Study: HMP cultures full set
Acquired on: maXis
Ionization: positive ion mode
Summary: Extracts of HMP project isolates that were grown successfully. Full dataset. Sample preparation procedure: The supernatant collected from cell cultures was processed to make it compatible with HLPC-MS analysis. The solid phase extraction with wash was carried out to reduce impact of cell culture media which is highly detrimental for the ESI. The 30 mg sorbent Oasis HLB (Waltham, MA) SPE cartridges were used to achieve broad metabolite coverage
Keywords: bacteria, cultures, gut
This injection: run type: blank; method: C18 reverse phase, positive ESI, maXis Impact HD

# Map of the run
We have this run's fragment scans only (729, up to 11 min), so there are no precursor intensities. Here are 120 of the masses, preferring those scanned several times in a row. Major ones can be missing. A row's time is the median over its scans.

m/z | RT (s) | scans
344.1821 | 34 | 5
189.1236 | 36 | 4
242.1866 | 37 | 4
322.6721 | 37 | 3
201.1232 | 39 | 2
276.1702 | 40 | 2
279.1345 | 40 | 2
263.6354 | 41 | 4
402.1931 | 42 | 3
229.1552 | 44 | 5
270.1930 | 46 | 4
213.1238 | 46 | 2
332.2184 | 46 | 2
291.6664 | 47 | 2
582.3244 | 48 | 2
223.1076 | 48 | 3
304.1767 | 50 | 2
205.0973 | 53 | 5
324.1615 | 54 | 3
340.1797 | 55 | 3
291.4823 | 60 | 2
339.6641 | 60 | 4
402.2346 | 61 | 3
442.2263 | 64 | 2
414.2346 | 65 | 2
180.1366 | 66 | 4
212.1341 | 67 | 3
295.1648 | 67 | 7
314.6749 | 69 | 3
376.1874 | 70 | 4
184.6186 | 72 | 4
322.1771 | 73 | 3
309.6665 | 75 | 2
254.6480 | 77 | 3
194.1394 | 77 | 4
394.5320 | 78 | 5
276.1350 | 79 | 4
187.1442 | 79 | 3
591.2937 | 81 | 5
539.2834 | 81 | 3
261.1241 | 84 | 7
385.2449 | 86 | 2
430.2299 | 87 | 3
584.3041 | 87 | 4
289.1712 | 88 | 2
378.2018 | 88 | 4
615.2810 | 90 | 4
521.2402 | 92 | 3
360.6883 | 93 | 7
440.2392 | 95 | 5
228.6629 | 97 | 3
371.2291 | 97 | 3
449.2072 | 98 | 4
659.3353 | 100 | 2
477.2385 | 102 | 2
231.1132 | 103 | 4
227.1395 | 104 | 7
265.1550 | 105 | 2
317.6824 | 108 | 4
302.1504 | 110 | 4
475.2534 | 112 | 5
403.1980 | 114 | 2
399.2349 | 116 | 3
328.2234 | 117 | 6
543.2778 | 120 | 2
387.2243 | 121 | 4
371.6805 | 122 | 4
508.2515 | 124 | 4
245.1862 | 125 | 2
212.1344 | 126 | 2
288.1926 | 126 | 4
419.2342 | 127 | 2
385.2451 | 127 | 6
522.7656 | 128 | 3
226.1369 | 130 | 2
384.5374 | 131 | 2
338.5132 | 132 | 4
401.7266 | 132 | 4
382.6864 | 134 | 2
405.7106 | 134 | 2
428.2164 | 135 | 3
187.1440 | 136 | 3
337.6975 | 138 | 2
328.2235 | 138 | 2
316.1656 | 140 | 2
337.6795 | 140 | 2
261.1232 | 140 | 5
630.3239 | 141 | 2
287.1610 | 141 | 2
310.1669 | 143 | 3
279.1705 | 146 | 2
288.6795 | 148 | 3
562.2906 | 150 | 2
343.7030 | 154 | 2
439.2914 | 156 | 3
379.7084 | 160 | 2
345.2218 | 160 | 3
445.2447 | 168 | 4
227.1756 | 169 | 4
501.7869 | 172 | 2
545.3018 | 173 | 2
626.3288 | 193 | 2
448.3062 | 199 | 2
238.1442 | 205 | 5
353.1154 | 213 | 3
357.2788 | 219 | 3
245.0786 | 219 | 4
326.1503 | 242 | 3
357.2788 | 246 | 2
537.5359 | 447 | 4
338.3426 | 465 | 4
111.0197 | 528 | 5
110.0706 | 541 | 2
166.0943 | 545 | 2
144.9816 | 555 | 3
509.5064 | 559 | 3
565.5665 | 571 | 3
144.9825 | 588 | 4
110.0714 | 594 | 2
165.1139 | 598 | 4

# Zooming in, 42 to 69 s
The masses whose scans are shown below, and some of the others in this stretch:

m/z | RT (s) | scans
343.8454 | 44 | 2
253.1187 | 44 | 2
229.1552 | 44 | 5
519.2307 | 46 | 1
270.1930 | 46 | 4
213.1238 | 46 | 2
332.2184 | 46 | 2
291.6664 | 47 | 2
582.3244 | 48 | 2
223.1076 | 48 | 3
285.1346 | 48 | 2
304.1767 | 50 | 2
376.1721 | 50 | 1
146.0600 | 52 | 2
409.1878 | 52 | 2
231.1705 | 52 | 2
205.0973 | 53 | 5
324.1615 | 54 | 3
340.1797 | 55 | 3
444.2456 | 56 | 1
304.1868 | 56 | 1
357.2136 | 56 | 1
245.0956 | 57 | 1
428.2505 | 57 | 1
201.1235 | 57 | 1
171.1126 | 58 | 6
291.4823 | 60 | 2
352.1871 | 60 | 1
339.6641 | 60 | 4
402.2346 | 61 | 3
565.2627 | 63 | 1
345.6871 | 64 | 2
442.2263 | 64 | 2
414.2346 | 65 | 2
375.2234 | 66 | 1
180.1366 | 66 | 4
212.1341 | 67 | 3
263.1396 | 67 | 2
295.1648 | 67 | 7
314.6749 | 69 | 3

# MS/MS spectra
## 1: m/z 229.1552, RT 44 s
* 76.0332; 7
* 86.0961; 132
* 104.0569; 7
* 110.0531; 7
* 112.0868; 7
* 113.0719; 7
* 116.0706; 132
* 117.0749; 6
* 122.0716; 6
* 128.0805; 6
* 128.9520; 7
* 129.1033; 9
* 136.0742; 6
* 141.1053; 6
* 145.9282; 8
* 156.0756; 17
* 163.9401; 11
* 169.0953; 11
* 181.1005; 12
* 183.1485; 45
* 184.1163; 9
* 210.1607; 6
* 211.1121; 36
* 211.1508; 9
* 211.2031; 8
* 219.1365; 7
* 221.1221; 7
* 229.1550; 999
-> Likely formula C11H20N2O3 ([M+H]+, ion C11H21N2O3+).
Structure candidates for C11H20N2O3 [M+H]+, most likely first: H-Ile-Pro-OH, CCC(C)C(N)C(=O)N1CCCC1C(=O)O 14%; Leucylproline, CC(C)CC(N)C(=O)N1CCCC1C(=O)O 9%; not listed 77%
Fragment ions: 86.0961: C5H12N+; 113.0719: C5H9N2O+; 116.0706: C5H10NO2+; 136.0742: C8H10NO+; 183.1485: C10H19N2O+ (loss of CH2O2); 229.1550: precursor

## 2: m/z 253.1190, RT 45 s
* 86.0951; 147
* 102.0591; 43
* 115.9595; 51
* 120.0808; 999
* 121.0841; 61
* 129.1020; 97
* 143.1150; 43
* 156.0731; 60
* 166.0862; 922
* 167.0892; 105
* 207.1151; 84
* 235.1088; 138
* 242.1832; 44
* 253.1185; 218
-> Tentatively Ser-phe, NC(CO)C(=O)NC(Cc1ccccc1)C(=O)O or a related isomer (C12H16N2O4, [M+H]+).
Fragment ions: 86.0951: C5H12N+; 166.0862: C9H12NO2+ (loss of C3H5NO2); 235.1088: C12H15N2O3+ (loss of H2O); 253.1185: precursor

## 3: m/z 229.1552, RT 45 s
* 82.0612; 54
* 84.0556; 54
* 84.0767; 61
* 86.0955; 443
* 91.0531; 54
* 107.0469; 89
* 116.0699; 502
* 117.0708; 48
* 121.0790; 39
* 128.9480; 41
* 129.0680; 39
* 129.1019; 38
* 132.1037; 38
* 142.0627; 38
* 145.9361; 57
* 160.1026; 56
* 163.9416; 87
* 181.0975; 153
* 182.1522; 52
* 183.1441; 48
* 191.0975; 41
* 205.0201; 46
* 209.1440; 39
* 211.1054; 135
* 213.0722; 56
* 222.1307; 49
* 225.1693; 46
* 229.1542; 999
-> Likely formula C11H20N2O3 ([M+H]+, ion C11H21N2O3+). Likely class: Carboxylic acids and derivatives.
Fragment ions: 86.0955: C5H12N+; 91.0531: C7H7+; 116.0699: C5H10NO2+; 181.0975: C9H13N2O2+; 229.1542: precursor

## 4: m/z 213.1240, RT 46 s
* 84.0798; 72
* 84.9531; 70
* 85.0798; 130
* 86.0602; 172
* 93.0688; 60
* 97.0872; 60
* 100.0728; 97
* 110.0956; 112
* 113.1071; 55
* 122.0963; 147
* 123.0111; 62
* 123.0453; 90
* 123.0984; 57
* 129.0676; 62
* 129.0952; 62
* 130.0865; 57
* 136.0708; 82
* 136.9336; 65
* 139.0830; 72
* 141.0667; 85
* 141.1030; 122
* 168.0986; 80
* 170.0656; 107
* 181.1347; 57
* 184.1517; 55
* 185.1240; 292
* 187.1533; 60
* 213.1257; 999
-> Small ions: 141.1030 C7H13N2O+, 122.0963 C8H12N+, 113.1071 C6H13N2+, 86.0602 C4H8NO+, 84.0798 C5H10N+.

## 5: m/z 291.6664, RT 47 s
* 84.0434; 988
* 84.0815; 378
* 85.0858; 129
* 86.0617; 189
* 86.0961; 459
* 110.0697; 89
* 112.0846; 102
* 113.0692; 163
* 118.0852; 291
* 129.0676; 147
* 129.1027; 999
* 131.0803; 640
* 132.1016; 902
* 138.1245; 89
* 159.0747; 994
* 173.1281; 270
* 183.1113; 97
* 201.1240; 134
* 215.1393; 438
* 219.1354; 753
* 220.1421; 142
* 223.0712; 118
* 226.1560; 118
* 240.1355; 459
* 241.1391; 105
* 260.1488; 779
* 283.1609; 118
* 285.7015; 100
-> Small ions: 86.0961 C5H12N+, 84.0815 C5H10N+.

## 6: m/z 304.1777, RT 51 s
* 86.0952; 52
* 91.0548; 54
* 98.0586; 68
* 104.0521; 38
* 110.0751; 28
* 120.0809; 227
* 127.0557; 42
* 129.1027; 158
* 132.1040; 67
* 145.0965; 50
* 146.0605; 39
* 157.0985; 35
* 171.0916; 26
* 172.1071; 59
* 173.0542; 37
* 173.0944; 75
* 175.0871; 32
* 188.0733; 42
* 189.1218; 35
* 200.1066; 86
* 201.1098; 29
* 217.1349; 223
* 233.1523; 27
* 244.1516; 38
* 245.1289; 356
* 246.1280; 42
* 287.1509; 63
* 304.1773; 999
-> Tentatively N=C(N)NCCCC1NC(=O)C(Cc2ccccc2)NC1=O or a related isomer (C15H21N5O2, [M+H]+).
Fragment ions: 86.0952: C5H12N+; 91.0548: C7H7+; 145.0965: C6H13N2O2+; 146.0605: C9H8NO+; 171.0916: C11H11N2+; 172.1071: C7H14N3O2+; 173.0944: C10H11N3+•; 175.0871: C10H11N2O+; 200.1066: C13H14NO+; 245.1289: C14H17N2O2+ (loss of CH5N3); 287.1509: C15H19N4O2+ (loss of NH3); 304.1773: precursor

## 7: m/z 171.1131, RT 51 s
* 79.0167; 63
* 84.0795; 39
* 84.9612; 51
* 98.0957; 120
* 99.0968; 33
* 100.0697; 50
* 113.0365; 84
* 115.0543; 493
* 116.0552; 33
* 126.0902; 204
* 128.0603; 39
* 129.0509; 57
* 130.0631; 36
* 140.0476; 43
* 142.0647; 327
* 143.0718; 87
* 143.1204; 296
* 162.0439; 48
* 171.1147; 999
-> Composition C8H15N2O2+; not identified further. A better scan would help confirm this.

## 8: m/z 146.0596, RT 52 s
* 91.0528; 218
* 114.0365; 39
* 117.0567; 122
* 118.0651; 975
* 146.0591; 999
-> Composition C9H8NO+; not identified further. A better scan would help confirm this.
Fragment ions: 117.0567: C8H7N+•; 118.0651: C8H8N+ (loss of CO); 146.0591: precursor

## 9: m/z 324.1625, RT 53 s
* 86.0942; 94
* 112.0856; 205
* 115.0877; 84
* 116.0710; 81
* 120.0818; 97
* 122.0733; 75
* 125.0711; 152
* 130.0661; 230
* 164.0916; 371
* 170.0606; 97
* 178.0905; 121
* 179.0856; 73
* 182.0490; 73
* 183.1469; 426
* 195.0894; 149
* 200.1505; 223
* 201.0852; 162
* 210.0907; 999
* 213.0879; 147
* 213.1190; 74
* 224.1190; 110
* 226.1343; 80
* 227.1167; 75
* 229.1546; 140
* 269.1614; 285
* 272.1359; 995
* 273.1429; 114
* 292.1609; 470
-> Small ions: 130.0661 C9H8N+, 116.0710 C5H10NO2+.

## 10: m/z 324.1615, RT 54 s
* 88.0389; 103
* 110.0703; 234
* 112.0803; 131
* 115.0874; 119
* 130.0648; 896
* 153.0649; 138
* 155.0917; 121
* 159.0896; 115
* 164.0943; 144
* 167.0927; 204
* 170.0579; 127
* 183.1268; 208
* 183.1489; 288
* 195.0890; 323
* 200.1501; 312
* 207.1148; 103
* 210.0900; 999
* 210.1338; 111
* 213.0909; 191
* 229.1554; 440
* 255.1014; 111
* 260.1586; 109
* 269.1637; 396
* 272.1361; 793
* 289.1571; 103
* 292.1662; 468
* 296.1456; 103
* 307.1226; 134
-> Best ion formula, uncertain: C20H22NO3+. A better scan would help confirm this.

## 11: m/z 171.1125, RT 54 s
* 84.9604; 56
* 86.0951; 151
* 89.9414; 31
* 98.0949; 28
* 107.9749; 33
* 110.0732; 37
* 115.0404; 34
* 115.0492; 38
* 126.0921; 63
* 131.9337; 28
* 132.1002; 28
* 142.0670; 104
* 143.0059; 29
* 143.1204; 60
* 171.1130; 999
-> Composition C8H15N2O2+; not identified further. A better scan would help confirm this.

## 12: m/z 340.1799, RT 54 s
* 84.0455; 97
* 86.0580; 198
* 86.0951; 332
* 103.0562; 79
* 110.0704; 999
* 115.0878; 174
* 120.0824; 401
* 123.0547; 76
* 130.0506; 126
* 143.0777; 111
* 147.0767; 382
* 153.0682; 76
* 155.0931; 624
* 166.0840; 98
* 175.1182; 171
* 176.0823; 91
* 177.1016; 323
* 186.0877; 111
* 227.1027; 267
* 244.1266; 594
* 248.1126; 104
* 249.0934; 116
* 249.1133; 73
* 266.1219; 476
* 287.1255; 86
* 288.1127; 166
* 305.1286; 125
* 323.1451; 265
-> Small ions: 86.0951 C5H12N+, 84.0455 C4H6NO+.

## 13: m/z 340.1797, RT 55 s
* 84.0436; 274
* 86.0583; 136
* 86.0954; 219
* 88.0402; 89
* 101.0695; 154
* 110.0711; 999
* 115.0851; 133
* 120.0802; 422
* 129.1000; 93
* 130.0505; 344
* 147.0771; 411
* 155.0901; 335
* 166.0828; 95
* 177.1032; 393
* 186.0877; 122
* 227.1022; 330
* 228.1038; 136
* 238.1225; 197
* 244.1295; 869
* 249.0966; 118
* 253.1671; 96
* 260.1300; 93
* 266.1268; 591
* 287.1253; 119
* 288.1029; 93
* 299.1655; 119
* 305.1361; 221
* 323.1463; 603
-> Small ions: 115.0851 C5H11N2O+, 88.0402 C3H6NO2+, 86.0954 C5H12N+.

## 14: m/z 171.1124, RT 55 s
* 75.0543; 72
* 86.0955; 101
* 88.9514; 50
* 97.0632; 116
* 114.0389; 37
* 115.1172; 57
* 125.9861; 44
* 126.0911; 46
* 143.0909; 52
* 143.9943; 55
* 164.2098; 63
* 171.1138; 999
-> Best ion formula, uncertain: C8H15N2O2+. May be an in-source fragment.

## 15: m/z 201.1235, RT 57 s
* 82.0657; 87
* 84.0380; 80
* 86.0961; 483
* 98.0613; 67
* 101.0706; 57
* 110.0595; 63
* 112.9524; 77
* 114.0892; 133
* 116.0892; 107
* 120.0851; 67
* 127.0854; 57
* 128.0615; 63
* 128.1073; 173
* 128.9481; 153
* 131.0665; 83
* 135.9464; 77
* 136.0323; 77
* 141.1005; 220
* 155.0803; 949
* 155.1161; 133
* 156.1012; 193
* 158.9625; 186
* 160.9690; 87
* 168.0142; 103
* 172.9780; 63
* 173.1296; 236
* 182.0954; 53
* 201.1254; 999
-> Losses from the precursor: CO to 173.1296, CH3NO to 156.1012. Ranked ion formulas (unconfirmed): C9H17N2O3+, score 0.52. Top candidate: [M+H]+ of C9H16N2O3. Assuming C9H17N2O3+: assigned ions: 156.1012 C8H14NO2+, 155.0803 C7H11N2O2+, 128.1073 C7H14NO+, 127.0854 C6H11N2O+, 110.0595 C6H8NO+, 101.0706 C4H9N2O+, 86.0961 C5H12N+, 82.0657 C5H8N+.

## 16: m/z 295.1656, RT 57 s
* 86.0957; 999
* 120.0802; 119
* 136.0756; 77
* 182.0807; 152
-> Tentatively H-Leu-Tyr-OH, CC(C)CC(N)C(=O)NC(Cc1ccc(O)cc1)C(=O)O or a related isomer (C15H22N2O4, [M+H]+). Likely class: Carboxylic acids and derivatives.
Fragment ions: 86.0957: C5H12N+; 136.0756: C8H10NO+; 182.0807: C9H12NO3+

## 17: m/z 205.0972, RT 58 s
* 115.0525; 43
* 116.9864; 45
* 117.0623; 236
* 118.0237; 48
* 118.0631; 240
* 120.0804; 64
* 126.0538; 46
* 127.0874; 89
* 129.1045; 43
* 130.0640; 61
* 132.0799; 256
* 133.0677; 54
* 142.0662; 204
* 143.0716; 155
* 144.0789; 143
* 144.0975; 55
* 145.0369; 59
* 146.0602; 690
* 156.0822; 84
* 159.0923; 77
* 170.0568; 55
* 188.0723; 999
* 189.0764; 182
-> Composition C11H13N2O2+; not identified further. A better scan would help confirm this.

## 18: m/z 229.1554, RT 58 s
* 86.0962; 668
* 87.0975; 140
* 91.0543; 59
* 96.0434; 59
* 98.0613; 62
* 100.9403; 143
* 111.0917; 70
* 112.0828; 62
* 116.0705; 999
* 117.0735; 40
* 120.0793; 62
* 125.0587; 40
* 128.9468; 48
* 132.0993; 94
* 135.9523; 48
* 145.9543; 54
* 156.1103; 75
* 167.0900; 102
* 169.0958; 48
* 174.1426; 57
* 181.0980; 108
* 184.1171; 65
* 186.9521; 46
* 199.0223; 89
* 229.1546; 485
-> Likely formula C11H20N2O3 ([M+H]+, ion C11H21N2O3+).
Fragment ions: 86.0962: C5H12N+; 91.0543: C7H7+; 96.0434: C5H6NO+; 111.0917: C6H11N2+; 116.0705: C5H10NO2+; 125.0587: C7H9O2+; 169.0958: C8H13N2O2+ (loss of C3H8O); 181.0980: C9H13N2O2+; 229.1546: precursor

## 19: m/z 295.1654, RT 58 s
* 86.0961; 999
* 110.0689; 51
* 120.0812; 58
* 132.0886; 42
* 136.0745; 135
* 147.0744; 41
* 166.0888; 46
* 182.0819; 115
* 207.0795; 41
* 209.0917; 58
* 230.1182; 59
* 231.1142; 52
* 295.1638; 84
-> Tentatively Ile-Tyr, CCC(C)C(N)C(=O)NC(Cc1ccc(O)cc1)C(=O)O or a related isomer (C15H22N2O4, [M+H]+).
Fragment ions: 86.0961: C5H12N+; 136.0745: C8H10NO+; 182.0819: C9H12NO3+; 209.0917: C10H13N2O3+ (loss of C5H10O); 230.1182: C14H16NO2+; 231.1142: C13H15N2O2+; 295.1638: precursor

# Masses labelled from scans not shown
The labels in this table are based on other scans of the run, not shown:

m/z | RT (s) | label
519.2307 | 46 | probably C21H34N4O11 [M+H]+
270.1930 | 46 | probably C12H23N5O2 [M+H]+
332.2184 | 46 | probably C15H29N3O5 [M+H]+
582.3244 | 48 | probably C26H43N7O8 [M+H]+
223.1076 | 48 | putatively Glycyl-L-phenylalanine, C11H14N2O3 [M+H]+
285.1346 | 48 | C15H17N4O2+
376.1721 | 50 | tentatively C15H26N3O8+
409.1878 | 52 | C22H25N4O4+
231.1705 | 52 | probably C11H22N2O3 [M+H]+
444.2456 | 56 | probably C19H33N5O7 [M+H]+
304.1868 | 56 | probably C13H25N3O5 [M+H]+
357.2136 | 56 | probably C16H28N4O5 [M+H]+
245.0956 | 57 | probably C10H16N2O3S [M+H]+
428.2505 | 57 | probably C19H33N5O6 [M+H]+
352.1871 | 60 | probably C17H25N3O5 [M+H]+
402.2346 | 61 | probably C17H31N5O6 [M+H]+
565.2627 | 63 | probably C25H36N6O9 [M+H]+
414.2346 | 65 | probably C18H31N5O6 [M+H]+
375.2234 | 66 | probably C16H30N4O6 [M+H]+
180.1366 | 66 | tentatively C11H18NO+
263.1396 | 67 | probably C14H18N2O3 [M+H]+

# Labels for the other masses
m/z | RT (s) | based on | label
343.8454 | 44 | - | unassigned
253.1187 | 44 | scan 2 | tentatively Ser-phe or an isomer, C12H16N2O4 [M+H]+
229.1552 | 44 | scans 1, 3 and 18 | probably C11H20N2O3 [M+H]+
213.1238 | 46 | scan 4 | unassigned
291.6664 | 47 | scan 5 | unassigned
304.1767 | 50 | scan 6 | tentatively N=C(N)NCCCC1NC(=O)C(Cc2ccccc2)NC1=O or an isomer, C15H21N5O2 [M+H]+
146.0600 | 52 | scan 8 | probably C9H8NO+
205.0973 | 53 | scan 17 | probably C11H13N2O2+
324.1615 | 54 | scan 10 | tentatively C20H22NO3+
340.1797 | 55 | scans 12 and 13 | unassigned
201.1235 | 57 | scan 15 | unassigned
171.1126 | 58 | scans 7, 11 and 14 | probably C8H15N2O2+
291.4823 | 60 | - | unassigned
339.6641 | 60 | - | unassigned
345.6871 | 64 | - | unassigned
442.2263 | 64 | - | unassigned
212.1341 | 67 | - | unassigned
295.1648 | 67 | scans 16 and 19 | tentatively H-Leu-Tyr-OH or an isomer, C15H22N2O4 [M+H]+
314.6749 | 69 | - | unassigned